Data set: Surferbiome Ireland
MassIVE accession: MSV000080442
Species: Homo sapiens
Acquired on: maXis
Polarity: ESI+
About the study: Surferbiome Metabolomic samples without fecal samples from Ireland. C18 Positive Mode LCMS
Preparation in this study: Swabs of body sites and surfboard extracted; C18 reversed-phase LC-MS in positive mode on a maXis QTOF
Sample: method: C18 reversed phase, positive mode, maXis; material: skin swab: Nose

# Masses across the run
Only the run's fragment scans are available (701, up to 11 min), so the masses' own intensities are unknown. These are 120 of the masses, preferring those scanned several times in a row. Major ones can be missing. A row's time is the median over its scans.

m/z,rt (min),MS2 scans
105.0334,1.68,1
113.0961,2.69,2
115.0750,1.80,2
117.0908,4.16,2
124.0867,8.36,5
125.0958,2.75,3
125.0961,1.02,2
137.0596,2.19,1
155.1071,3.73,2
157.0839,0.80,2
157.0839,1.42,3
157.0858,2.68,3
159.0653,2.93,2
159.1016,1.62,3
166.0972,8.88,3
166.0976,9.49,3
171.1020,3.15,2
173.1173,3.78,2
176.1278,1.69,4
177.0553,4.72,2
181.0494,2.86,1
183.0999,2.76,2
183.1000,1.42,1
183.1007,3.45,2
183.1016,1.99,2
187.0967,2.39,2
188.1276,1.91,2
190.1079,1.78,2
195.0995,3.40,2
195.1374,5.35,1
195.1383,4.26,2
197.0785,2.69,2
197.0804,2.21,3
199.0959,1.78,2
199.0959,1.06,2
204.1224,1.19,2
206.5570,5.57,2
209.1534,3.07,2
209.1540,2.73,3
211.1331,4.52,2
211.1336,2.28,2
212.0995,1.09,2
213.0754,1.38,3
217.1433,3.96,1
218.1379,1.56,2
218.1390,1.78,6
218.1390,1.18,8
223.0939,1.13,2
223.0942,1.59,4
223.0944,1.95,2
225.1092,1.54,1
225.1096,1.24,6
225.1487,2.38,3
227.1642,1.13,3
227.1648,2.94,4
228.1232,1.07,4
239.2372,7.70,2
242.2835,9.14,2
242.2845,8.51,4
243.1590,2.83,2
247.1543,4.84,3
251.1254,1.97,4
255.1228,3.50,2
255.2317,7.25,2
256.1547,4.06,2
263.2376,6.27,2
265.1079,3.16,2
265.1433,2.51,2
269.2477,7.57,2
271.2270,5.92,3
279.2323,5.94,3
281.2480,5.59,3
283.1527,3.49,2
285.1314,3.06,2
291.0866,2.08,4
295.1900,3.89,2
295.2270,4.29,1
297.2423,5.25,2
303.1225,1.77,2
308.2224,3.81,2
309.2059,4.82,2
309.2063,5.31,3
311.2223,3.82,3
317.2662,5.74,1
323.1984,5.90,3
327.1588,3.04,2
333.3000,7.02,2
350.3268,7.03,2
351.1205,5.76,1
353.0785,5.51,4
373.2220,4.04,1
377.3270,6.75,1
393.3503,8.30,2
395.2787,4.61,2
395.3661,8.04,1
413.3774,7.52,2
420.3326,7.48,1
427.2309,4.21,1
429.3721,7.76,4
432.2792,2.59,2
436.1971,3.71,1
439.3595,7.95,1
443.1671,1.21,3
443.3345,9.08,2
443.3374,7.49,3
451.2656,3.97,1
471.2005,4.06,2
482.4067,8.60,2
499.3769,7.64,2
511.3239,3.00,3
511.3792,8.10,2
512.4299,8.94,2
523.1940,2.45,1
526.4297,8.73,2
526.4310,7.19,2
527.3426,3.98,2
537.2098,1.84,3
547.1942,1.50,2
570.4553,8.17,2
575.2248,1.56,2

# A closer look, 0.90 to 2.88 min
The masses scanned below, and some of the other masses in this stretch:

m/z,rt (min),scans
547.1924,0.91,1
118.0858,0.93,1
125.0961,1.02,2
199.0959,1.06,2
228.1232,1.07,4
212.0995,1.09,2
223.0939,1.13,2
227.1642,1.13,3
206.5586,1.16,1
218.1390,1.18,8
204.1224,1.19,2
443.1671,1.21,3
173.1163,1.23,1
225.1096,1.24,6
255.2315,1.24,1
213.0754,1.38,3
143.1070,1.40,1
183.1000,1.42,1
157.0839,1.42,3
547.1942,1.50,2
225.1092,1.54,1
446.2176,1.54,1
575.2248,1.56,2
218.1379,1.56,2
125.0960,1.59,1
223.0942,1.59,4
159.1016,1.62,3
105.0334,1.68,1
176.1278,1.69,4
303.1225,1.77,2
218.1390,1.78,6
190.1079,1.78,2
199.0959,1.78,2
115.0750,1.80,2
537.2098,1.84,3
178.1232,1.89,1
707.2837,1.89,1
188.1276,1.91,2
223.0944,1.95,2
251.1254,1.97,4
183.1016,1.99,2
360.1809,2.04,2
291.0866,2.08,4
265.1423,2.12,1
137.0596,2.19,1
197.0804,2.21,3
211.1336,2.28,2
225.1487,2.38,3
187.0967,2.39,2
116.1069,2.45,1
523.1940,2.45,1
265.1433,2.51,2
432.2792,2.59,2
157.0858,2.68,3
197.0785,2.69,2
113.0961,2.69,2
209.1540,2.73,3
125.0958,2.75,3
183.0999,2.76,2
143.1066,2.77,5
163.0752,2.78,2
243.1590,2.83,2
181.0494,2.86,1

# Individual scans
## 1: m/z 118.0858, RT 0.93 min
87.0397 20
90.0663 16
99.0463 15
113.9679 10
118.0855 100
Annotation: Composition C5H12NO2+; not identified further. This scan alone may not settle the call.

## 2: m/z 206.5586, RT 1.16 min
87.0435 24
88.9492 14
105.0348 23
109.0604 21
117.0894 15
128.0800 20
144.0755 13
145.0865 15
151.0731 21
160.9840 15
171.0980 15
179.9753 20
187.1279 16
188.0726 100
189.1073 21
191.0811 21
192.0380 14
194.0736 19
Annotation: No confident formula. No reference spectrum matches.

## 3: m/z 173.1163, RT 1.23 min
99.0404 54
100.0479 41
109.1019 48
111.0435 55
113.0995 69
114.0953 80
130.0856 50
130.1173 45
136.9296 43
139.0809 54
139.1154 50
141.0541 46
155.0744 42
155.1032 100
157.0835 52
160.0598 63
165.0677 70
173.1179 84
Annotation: Low-mass fragments fit 109.1019 C8H13+. No confident formula. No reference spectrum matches.

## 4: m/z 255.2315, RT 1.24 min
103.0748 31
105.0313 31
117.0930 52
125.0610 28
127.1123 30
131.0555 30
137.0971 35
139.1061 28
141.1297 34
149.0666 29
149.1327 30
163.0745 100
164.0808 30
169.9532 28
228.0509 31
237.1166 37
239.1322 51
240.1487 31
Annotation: Best ion formula, uncertain: C16H31O2+. This scan alone may not settle the call. Much of the strong signal is not assigned to this ion.

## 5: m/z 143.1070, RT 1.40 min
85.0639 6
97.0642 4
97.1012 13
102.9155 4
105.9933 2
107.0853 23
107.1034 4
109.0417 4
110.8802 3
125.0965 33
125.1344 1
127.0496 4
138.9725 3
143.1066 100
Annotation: Ion C8H15O2+, likely [M+H]+ of C8H14O2; structure open.
Peaks: 143.1066: C8H15O2+ (precursor); 125.0965: C8H13O+ (loss of H2O); 107.0853: C8H11+ (loss of 2 H2O); 97.1012: C7H13+ (loss of CH2O2); 97.0642: C6H9O+ (loss of C2H6O); 85.0639: C5H9O+ (loss of C3H6O)
Ranked candidates for C8H14O2 [M+H]+: 10% gamma-Octanolactone, CCCCC1CCC(=O)O1; 4% 3,6-Octanedione, CCC(=O)CCC(=O)CC; 4% 6-methylheptane-2,5-dione, CC(=O)CCC(=O)C(C)C; 3% 3-methylheptane-2,6-dione, CC(=O)CCC(C)C(C)=O; 3% 2,5-Octanedione, CCCC(=O)CCC(C)=O; 76% none of these

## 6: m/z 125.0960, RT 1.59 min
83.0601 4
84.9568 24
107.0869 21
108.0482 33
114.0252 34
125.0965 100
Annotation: Best ion formula, uncertain: C8H13O+.

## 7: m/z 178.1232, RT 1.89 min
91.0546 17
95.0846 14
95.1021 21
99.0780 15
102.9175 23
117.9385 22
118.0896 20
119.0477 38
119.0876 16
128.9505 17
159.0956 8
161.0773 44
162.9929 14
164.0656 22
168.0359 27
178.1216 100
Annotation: Best ion formula, uncertain: C11H16NO+.

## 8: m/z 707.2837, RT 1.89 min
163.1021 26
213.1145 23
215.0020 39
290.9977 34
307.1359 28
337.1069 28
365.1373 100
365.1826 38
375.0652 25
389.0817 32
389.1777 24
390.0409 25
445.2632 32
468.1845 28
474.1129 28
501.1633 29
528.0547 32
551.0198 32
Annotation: Best ion formula, uncertain: C40H44NaO10+. This ion alone may not settle the call.

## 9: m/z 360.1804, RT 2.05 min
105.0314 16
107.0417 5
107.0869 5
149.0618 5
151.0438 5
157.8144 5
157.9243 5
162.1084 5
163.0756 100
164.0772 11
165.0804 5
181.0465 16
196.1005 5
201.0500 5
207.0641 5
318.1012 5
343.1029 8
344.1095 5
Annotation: Composition C20H26NO5+; not identified further.
Peaks: 207.0641: C11H11O4+; 163.0756: C10H11O2+

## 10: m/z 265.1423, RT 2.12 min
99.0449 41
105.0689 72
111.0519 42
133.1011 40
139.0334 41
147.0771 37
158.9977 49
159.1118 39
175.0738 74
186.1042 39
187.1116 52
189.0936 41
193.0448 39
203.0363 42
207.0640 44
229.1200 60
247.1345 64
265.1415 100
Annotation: Best ion formula, uncertain: C15H21O4+. This scan alone may not settle the call.

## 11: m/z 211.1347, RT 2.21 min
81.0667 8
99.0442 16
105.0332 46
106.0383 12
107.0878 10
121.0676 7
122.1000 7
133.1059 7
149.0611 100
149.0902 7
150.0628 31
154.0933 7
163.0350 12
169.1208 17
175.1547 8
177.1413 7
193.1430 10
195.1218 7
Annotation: Composition C12H19O3+; not identified further. This scan alone may not settle the call.

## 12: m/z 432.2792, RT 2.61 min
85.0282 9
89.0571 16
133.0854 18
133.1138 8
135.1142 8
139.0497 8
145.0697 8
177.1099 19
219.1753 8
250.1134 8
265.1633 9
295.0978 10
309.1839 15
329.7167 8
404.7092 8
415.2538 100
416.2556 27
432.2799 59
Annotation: [M+NH4]+ of C18H38O10; best candidate, uncertain: Nonaethylene glycol, OCCOCCOCCOCCOCCOCCOCCOCCOCCO. This scan alone may not settle the call.
Peaks: 432.2799: C18H42NO10+ (precursor); 415.2538: C18H39O10+ (loss of NH3); 219.1753: C15H23O+; 133.0854: C6H13O3+; 85.0282: C4H5O2+
Ranked candidates for C18H38O10 [M+NH4]+: 52% Nonaethylene glycol, OCCOCCOCCOCCOCCOCCOCCOCCOCCO; 48% none of these

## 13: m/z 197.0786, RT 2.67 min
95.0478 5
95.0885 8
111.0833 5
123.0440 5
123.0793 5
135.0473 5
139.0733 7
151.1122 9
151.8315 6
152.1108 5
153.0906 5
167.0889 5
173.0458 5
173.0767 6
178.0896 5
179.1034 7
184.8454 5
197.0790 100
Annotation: Best ion formula, uncertain: C8H14NaO4+. This scan alone may not settle the call.

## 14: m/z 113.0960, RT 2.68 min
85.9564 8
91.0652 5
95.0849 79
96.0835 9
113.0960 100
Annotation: Ion C7H13O+, likely [M+H]+ of C7H12O; structure open.
Peaks: 113.0960: C7H13O+ (precursor); 95.0849: C7H11+ (loss of H2O)
Ranked candidates for C7H12O [M+H]+: 30% 2-methylcyclohexanone, CC1CCCCC1=O; 5% 5-Methyl-5-hexen-2-one, C=C(C)CCC(C)=O; 3% 1-methyl-2-methylidenecyclopentan-1-ol, C=C1CCCC1(C)O; 62% none of these

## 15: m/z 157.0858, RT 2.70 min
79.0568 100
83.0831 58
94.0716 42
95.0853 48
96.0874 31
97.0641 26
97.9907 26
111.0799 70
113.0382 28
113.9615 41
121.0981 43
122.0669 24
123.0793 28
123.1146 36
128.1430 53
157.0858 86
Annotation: Best ion formula, uncertain: C8H13O3+. Much of the strong signal is not assigned to this ion.

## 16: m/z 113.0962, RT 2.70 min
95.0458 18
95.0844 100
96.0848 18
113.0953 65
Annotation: Best ion formula, uncertain: C7H13O+. This scan alone may not settle the call.

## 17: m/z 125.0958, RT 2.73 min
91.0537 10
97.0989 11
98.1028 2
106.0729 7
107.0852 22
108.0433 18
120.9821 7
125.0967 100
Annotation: Best ion formula, uncertain: C8H13O+.

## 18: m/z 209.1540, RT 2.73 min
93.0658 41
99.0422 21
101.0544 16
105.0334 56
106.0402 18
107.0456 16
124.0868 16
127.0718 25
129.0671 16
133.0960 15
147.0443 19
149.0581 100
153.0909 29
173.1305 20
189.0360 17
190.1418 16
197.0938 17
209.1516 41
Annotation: Best ion formula, uncertain: C13H21O2+. Much of the strong signal is not assigned to this ion.

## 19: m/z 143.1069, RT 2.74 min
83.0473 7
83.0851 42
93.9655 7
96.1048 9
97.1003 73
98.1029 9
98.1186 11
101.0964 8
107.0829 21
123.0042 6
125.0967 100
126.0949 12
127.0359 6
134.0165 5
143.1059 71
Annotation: Ion C8H15O2+, likely [M+H]+ of C8H14O2; structure open. This scan alone may not settle the call.
Peaks: 143.1059: C8H15O2+ (precursor); 125.0967: C8H13O+ (loss of H2O); 101.0964: C6H13O+ (loss of C2H2O); 97.1003: C7H13+ (loss of CH2O2); 83.0851: C6H11+ (loss of C2H4O2)
Ranked candidates for C8H14O2 [M+H]+: 10% 4,6-dimethyloxepan-2-one, CC1COC(=O)CC(C)C1; 9% CCCC1CCCC(=O)O1; 6% gamma-Octanolactone, CCCCC1CCC(=O)O1; 75% none of these

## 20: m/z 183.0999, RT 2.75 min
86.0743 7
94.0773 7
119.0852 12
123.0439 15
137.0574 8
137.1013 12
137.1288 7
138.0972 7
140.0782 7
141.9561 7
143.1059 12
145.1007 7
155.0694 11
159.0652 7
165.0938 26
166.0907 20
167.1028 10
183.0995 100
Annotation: Best ion formula, uncertain: C6H11N6O+. This scan alone may not settle the call.

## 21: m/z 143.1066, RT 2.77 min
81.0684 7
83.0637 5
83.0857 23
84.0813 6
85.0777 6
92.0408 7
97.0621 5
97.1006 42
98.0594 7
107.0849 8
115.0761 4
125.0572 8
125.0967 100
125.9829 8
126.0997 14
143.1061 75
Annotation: Ion C8H15O2+, likely [M+H]+ of C8H14O2; structure open. This scan alone may not settle the call.
Peaks: 143.1061: C8H15O2+ (precursor); 125.0967: C8H13O+ (loss of H2O); 115.0761: C6H11O2+ (loss of C2H4); 107.0849: C8H11+ (loss of 2 H2O); 97.1006: C7H13+ (loss of CH2O2); 83.0857: C6H11+ (loss of C2H4O2)
Ranked candidates for C8H14O2 [M+H]+: 9% gamma-Octanolactone, CCCCC1CCC(=O)O1; 4% CCCC1CCCC(=O)O1; 87% none of these

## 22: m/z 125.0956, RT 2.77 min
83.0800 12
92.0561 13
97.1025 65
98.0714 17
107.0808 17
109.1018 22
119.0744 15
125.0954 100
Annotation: Best ion formula, uncertain: C8H13O+. This scan alone may not settle the call.

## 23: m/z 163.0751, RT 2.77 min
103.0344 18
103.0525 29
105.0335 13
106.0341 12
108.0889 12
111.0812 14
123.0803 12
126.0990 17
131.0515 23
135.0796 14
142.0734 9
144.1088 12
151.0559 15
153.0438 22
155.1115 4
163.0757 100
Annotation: Best ion formula, uncertain: C10H11O2+. This scan alone may not settle the call.

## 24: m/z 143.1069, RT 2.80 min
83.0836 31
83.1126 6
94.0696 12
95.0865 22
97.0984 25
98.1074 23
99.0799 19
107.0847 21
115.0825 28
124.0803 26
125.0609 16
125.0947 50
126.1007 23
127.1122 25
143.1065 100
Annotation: Ion C8H15O2+, likely [M+H]+ of C8H14O2; structure open.

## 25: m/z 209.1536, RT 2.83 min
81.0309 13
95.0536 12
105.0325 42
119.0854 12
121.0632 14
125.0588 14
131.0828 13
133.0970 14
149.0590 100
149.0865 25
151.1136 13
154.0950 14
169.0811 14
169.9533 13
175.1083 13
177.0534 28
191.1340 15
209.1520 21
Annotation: Best ion formula, uncertain: C13H21O2+. Much of the strong signal is not assigned to this ion.

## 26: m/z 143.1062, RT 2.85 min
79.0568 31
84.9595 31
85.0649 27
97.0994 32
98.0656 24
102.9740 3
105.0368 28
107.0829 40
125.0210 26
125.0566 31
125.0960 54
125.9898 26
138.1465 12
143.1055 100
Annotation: Ion C8H15O2+, likely [M+H]+ of C8H14O2; structure open.

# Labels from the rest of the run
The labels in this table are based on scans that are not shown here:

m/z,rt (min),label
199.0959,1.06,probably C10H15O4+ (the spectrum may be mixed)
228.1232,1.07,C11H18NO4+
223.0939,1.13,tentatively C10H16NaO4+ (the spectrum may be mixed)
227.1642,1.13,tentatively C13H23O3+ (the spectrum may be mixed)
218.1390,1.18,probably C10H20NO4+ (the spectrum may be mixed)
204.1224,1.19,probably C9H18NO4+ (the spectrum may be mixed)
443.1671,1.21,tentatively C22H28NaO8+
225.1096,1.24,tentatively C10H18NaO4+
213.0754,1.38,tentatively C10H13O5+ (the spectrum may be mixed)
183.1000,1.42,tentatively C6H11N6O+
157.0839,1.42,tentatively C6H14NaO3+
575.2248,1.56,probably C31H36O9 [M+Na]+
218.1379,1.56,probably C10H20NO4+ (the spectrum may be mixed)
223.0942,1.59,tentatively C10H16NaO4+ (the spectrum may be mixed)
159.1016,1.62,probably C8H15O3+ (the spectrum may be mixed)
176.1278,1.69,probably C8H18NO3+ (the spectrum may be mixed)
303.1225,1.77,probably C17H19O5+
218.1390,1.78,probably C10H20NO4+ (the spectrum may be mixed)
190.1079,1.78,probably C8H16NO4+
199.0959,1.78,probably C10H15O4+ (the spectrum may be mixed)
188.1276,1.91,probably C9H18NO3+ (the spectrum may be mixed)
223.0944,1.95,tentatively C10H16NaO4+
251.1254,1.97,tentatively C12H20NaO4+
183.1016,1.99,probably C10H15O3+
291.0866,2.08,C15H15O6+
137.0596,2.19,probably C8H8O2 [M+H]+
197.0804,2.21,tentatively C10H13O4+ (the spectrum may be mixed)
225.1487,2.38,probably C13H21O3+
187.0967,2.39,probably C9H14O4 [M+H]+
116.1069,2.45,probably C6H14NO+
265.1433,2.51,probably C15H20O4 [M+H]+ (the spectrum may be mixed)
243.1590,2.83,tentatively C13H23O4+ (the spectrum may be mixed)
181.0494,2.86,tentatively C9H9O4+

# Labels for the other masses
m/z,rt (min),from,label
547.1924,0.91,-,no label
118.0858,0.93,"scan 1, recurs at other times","probably C5H12NO2+ (perhaps background, or a peak's tail)"
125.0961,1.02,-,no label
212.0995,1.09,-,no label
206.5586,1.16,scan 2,no label
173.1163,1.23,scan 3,no label
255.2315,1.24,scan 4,tentatively C16H31O2+ (the spectrum may be mixed)
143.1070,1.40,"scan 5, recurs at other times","probably C8H14O2 [M+H]+ (perhaps background, or a peak's tail)"
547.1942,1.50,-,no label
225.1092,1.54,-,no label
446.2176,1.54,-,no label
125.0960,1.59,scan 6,tentatively C8H13O+
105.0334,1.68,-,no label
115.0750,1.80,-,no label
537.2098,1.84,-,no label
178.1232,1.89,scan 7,tentatively C11H16NO+
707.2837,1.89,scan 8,tentatively C40H44NaO10+
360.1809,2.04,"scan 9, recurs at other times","C20H26NO5+ (perhaps background, or a peak's tail)"
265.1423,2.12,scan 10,tentatively C15H21O4+
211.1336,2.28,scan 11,probably C12H19O3+
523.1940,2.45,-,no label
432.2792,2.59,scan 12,"tentatively Nonaethylene glycol, C18H38O10 [M+NH4]+, usually a lab contaminant"
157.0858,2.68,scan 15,tentatively C8H13O3+ (the spectrum may be mixed)
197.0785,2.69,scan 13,tentatively C8H14NaO4+
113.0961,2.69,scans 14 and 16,probably C7H12O [M+H]+
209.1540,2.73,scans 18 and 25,tentatively C13H21O2+ (the spectrum may be mixed)
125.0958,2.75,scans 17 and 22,tentatively C8H13O+
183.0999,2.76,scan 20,tentatively C6H11N6O+
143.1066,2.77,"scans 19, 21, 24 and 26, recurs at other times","probably C8H14O2 [M+H]+ (perhaps background, or a peak's tail)"
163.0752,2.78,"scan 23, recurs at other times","tentatively C10H11O2+ (perhaps background, or a peak's tail)"